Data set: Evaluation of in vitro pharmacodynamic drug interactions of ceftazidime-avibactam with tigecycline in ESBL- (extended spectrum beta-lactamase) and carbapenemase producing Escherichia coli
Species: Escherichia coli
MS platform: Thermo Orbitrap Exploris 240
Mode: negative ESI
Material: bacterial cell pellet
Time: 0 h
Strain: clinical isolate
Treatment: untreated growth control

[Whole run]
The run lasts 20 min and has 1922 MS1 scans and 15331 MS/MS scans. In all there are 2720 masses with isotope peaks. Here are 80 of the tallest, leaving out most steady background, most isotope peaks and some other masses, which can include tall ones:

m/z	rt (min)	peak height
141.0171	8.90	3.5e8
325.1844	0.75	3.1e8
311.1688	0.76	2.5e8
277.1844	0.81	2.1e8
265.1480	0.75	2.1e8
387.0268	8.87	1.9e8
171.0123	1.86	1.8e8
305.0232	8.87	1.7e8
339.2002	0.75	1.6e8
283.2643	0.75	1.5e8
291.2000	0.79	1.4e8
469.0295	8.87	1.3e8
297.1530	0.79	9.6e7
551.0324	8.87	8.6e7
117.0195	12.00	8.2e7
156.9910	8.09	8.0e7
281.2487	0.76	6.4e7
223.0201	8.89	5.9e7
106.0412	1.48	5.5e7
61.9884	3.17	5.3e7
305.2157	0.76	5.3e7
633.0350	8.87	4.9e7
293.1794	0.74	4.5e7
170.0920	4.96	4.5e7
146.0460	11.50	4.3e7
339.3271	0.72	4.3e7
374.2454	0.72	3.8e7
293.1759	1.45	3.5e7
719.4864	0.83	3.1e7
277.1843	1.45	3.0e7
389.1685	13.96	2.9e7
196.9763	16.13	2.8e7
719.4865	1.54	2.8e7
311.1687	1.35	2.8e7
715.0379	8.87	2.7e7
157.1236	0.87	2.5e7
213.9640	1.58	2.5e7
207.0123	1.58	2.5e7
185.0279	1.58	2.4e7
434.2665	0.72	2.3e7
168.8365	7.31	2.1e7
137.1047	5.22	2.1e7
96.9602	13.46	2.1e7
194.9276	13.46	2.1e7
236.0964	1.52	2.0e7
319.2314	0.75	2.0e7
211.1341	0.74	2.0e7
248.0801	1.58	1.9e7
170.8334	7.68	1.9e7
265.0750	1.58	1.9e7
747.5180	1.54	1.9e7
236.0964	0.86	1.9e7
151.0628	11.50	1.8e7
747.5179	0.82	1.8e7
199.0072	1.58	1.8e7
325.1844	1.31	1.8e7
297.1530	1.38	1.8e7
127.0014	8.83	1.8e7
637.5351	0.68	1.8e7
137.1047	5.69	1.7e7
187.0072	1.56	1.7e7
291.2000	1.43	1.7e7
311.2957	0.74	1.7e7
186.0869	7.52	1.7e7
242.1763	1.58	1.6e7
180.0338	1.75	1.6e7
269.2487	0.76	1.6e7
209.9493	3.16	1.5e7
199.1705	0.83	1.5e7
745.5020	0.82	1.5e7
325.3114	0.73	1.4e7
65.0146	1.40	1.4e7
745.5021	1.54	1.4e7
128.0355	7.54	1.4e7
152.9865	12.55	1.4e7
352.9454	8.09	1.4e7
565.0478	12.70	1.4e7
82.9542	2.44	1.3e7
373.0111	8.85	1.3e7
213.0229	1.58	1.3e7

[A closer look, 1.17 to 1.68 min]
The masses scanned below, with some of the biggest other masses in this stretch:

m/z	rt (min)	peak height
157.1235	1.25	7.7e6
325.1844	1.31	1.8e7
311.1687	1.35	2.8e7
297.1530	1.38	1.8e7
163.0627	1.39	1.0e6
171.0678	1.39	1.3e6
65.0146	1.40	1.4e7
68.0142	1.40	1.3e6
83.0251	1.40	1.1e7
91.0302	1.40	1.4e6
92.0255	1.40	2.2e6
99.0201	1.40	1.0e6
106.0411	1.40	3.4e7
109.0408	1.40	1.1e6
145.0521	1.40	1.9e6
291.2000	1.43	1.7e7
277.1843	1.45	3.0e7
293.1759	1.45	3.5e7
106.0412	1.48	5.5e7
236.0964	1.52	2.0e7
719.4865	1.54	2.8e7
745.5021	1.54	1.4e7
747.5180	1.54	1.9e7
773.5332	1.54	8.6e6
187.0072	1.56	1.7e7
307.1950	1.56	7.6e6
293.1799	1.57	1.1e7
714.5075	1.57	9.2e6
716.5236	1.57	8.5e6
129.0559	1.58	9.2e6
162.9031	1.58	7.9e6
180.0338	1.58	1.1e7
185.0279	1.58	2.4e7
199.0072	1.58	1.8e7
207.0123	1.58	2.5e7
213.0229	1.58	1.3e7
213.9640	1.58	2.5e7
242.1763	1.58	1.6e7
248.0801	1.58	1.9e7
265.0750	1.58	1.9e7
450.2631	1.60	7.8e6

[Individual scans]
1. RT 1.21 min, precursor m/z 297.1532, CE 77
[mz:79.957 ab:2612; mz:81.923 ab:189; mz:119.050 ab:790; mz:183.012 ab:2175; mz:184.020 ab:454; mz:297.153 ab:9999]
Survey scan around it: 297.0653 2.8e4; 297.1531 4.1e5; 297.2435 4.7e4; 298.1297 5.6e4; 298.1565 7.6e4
[M-H]- of C16H26O3S; a weak lead is 4-decan-3-ylbenzenesulfonic acid, CCCCCCCC(CC)c1ccc(S(=O)(=O)O)cc1 or something close to it. (p = 0.51). Likely class: Benzene and substituted derivatives.
Assigned peaks:
119.050 C8H7O-
183.012 C8H7O3S-
184.020 C8H8O3S-•
297.153 precursor
Possible structures for C16H26O3S [M-H]- (probability):
4-decan-3-ylbenzenesulfonic acid, CCCCCCCC(CC)c1ccc(S(=O)(=O)O)cc1: 0.26
4-decan-5-ylbenzenesulfonic acid, CCCCCC(CCCC)c1ccc(S(=O)(=O)O)cc1: 0.13
C10-LAS, CCCCCCC(CCC)c1ccc(S(=O)(=O)O)cc1: 0.10
4-decan-2-ylbenzenesulfonic acid, CCCCCCCCC(C)c1ccc(S(=O)(=O)O)cc1: 0.09
other: 0.42

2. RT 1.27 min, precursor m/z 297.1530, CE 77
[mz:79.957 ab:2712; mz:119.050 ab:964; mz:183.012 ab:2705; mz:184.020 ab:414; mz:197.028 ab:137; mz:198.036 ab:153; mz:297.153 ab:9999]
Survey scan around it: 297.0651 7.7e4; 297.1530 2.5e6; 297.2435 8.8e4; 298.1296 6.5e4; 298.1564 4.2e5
[M-H]- of C16H26O3S; a weak lead is 4-decan-3-ylbenzenesulfonic acid, CCCCCCCC(CC)c1ccc(S(=O)(=O)O)cc1 or something close to it. (p = 0.51). Likely class: Benzene and substituted derivatives.
Assigned peaks:
119.050 C8H7O-
183.012 C8H7O3S-
184.020 C8H8O3S-•
197.028 C9H9O3S-
297.153 precursor
Possible structures for C16H26O3S [M-H]- (probability):
4-decan-3-ylbenzenesulfonic acid, CCCCCCCC(CC)c1ccc(S(=O)(=O)O)cc1: 0.26
4-decan-5-ylbenzenesulfonic acid, CCCCCC(CCCC)c1ccc(S(=O)(=O)O)cc1: 0.13
C10-LAS, CCCCCCC(CCC)c1ccc(S(=O)(=O)O)cc1: 0.10
4-decan-2-ylbenzenesulfonic acid, CCCCCCCCC(C)c1ccc(S(=O)(=O)O)cc1: 0.09
other: 0.42

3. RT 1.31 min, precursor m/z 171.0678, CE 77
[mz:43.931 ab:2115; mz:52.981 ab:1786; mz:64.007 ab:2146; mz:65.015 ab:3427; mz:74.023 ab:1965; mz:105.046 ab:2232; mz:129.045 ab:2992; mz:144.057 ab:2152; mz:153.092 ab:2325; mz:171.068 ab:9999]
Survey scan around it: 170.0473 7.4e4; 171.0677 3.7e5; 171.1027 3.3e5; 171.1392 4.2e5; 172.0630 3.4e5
Likely formula C9H8N4 ([M-H]-, ion C9H7N4-). (p = 0.71) The spectrum may be mixed.
Assigned peaks:
64.007 C3N2-•
65.015 C3HN2-
105.046 C6H5N2-
129.045 C8H5N2-
144.057 C8H6N3-
171.068 precursor

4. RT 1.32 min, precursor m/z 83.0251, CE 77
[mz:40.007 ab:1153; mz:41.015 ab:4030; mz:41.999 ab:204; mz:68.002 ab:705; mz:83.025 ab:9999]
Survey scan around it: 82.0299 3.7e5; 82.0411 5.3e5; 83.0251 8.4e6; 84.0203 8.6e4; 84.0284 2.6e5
Likely formula C3H4N2O ([M-H]-, ion C3H3N2O-). (p = 0.99).
Assigned peaks:
41.999 CNO-
68.002 C2N2O-•
83.025 precursor
Possible structures for C3H4N2O [M-H]- (probability):
N-cyanoacetamide, CC(=O)NC#N: 0.43
other: 0.57

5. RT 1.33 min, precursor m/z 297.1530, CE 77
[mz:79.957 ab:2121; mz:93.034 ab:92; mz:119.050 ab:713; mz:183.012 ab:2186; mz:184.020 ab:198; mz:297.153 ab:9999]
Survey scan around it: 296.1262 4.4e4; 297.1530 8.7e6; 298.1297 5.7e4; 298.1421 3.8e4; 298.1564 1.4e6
[M-H]- of C16H26O3S; a weak lead is 4-decan-3-ylbenzenesulfonic acid, CCCCCCCC(CC)c1ccc(S(=O)(=O)O)cc1 or something close to it. (p = 0.51). Likely class: Benzene and substituted derivatives.
Assigned peaks:
93.034 C6H5O-
119.050 C8H7O-
183.012 C8H7O3S-
297.153 precursor
Possible structures for C16H26O3S [M-H]- (probability):
4-decan-3-ylbenzenesulfonic acid, CCCCCCCC(CC)c1ccc(S(=O)(=O)O)cc1: 0.26
4-decan-5-ylbenzenesulfonic acid, CCCCCC(CCCC)c1ccc(S(=O)(=O)O)cc1: 0.13
C10-LAS, CCCCCCC(CCC)c1ccc(S(=O)(=O)O)cc1: 0.10
4-decan-2-ylbenzenesulfonic acid, CCCCCCCCC(C)c1ccc(S(=O)(=O)O)cc1: 0.09
other: 0.42

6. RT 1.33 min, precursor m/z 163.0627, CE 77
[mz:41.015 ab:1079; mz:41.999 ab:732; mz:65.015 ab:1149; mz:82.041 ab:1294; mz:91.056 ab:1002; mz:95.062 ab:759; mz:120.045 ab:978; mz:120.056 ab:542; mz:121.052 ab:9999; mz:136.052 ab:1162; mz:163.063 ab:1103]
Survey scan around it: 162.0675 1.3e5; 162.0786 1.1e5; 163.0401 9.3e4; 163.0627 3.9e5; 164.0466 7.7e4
Likely formula C7H8N4O ([M-H]-, ion C7H7N4O-). (p = 0.97).
Assigned peaks:
41.999 CNO-
65.015 C3HN2-
82.041 C3H4N3-
95.062 C5H7N2-
120.056 C6H6N3-
121.052 C5H5N4-
136.052 C6H6N3O-
163.063 precursor
Possible structures for C7H8N4O [M-H]- (probability):
2,5-dimethyl-1H-[1,2,4]triazolo[1,5-a]pyrimidin-7-one, Cc1cc(=O)n2[nH]c(C)nc2n1: 0.14
2-amino-5-methyl-6H-pyrazolo[1,5-a]pyrimidin-7-one, CC1=Nc2cc(N)nn2C(=O)C1: 0.03
other: 0.83

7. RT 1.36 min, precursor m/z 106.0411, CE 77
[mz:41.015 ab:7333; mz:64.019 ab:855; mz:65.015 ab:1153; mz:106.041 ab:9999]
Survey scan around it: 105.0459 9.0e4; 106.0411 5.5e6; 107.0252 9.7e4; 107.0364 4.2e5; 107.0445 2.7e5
Likely formula C5H5N3 ([M-H]-, ion C5H4N3-). (p = 0.90).
Assigned peaks:
64.019 C4H2N-
65.015 C3HN2-
106.041 precursor
Possible structures for C5H5N3 [M-H]- (probability):
5-ethynyl-1H-imidazol-2-amine, C#Cc1cnc(N)[nH]1: 0.11
CC(CC#N)=NC#N (in silico): 0.04
other: 0.85

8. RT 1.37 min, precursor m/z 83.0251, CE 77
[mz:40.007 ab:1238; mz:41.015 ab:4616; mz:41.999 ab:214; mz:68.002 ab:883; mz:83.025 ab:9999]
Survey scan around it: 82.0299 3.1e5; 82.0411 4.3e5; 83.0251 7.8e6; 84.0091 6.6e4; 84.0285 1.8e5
Likely formula C3H4N2O ([M-H]-, ion C3H3N2O-). (p = 0.99).
Assigned peaks:
41.999 CNO-
68.002 C2N2O-•
83.025 precursor
Possible structures for C3H4N2O [M-H]- (probability):
N-cyanoacetamide, CC(=O)NC#N: 0.43
other: 0.57

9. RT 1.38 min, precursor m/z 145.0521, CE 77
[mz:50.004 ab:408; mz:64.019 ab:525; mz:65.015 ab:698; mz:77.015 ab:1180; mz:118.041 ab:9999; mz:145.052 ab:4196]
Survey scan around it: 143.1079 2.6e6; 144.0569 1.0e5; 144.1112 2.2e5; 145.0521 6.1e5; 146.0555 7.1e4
Ion formula C7H5N4-; adduct and structure open. (p = 1.00).
Assigned peaks:
50.004 C3N-
64.019 C4H2N-
65.015 C3HN2-
77.015 C4HN2-
118.041 C6H4N3-
145.052 precursor

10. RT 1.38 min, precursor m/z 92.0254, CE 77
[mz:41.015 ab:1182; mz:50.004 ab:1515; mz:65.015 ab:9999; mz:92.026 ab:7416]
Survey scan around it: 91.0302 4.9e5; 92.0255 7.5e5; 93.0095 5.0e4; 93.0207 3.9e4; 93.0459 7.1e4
Likely formula C4H3N3 ([M-H]-, ion C4H2N3-). (p = 0.99).
Assigned peaks:
50.004 C3N-
65.015 C3HN2-
92.026 precursor

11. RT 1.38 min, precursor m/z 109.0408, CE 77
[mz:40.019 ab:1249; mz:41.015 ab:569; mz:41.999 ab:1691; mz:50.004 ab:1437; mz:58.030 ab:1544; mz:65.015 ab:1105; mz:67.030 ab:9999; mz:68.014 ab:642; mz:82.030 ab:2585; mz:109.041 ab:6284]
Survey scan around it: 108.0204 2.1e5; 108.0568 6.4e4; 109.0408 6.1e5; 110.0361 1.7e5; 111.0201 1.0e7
Likely formula C5H6N2O ([M-H]-, ion C5H5N2O-). (p = 0.98).
Assigned peaks:
40.019 C2H2N-
41.999 CNO-
50.004 C3N-
65.015 C3HN2-
67.030 C3H3N2-
68.014 C3H2NO-
82.030 C4H4NO-
109.041 precursor
Possible structures for C5H6N2O [M-H]- (probability):
N-[(Z)-2-cyanoethenyl]acetamide, CC(=O)NC=CC#N: 0.30
N-(1-cyanoethenyl)acetamide, C=C(C#N)NC(C)=O: 0.08
other: 0.62

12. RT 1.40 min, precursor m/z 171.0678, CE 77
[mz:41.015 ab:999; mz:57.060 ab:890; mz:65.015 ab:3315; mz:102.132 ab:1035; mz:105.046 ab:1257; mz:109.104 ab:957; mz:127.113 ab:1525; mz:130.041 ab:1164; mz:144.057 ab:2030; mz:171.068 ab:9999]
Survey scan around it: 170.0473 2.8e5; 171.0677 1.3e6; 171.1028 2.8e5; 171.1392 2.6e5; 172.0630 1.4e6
Likely formula C9H8N4 ([M-H]-, ion C9H7N4-). (p = 0.92).
Assigned peaks:
65.015 C3HN2-
105.046 C6H5N2-
130.041 C7H4N3-
144.057 C8H6N3-
171.068 precursor
Possible structures for C9H8N4 [M-H]- (probability):
2,2-dimethylpropane-1,1,3,3-tetracarbonitrile, CC(C)(C(C#N)C#N)C(C#N)C#N: 0.15
2-ethylpropane-1,1,3,3-tetracarbonitrile, CCC(C(C#N)C#N)C(C#N)C#N: 0.15
other: 0.70

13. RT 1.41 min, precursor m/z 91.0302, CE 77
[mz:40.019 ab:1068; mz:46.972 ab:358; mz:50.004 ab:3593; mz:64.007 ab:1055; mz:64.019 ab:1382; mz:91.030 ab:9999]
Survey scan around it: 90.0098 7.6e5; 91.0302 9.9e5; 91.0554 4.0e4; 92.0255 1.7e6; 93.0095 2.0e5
Ion formula C5H3N2-; adduct and structure open. (p = 1.00).
Assigned peaks:
50.004 C3N-
64.007 C3N2-•
64.019 C4H2N-
91.030 precursor

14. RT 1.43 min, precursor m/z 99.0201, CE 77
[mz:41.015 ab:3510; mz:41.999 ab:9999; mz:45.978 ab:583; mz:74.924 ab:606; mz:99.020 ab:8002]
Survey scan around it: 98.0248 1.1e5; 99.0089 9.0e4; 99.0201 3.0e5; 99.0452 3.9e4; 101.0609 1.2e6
Ion formula C3H3N2O2-; adduct and structure open. (p = 1.00).
Assigned peaks:
41.999 CNO-
99.020 precursor
Possible structures for C3H4N2O2 [M-H]- (probability):
Hydantoin, O=C1CNC(=O)N1: 0.41
6-oxa-1,4-diazabicyclo[3.1.0]hex-2-en-5-ol, OC12NC=CN1O2: 0.07
other: 0.52

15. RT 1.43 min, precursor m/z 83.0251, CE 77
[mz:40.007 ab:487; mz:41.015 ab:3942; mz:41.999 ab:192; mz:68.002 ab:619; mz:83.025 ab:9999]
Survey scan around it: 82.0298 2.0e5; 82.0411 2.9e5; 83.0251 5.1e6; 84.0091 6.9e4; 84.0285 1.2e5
Likely formula C3H4N2O ([M-H]-, ion C3H3N2O-). (p = 0.99).
Assigned peaks:
41.999 CNO-
68.002 C2N2O-•
83.025 precursor
Possible structures for C3H4N2O [M-H]- (probability):
N-cyanoacetamide, CC(=O)NC#N: 0.43
other: 0.57

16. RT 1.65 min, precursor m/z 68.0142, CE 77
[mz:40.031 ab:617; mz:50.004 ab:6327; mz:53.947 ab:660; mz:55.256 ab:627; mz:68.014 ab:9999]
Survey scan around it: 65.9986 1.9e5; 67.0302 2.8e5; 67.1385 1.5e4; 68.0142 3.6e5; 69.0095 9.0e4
Likely formula C3H3NO ([M-H]-, ion C3H2NO-). (p = 0.90).
Assigned peaks:
50.004 C3N-
68.014 precursor
Possible structures for C3H3NO [M-H]- (probability):
2-aminocycloprop-2-en-1-one, Nc1cc1=O: 0.14
Propiolamide, C#CC(N)=O: 0.06
2-hydroxyprop-2-enenitrile, C=C(O)C#N: 0.04
other: 0.76

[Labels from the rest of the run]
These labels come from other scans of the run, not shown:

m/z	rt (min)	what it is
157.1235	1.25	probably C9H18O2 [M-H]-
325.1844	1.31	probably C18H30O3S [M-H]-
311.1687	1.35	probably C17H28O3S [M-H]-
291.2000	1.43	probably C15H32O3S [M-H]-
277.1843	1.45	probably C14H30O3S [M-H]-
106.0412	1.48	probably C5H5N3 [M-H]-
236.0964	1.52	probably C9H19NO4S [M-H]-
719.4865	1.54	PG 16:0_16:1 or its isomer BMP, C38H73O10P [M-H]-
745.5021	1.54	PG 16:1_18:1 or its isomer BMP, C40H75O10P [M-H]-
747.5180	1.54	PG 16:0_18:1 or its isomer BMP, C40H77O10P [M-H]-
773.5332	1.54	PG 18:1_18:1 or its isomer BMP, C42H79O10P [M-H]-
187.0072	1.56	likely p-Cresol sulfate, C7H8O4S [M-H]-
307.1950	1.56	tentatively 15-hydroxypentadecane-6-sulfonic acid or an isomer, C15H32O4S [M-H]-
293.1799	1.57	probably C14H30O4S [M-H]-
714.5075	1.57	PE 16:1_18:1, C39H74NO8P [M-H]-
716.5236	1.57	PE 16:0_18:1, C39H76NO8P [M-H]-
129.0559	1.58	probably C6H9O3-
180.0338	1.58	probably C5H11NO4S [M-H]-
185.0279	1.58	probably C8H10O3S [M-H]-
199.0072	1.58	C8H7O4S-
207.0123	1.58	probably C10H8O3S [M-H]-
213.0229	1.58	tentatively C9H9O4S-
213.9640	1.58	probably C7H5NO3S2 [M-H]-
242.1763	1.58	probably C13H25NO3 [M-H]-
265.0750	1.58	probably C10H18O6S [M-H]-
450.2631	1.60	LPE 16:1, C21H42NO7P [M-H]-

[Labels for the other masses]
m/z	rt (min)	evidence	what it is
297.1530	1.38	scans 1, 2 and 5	tentatively 4-decan-3-ylbenzenesulfonic acid or an isomer, C16H26O3S [M-H]-, usually a lab contaminant
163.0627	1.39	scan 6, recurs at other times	probably C7H8N4O [M-H]- (perhaps background, or a peak's tail)
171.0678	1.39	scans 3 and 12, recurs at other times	probably C9H8N4 [M-H]- (the spectrum may be mixed) (perhaps background, or a peak's tail)
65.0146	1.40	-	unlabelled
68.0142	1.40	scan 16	probably C3H3NO [M-H]-
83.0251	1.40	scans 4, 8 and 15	probably C3H4N2O [M-H]-
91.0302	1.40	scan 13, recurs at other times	C5H3N2- (perhaps background, or a peak's tail)
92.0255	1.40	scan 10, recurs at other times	probably C4H3N3 [M-H]- (perhaps background, or a peak's tail)
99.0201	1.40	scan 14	C3H3N2O2-
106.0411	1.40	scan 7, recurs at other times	probably C5H5N3 [M-H]- (perhaps background, or a peak's tail)
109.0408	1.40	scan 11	probably C5H6N2O [M-H]-
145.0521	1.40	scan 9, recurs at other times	C7H5N4- (perhaps background, or a peak's tail)
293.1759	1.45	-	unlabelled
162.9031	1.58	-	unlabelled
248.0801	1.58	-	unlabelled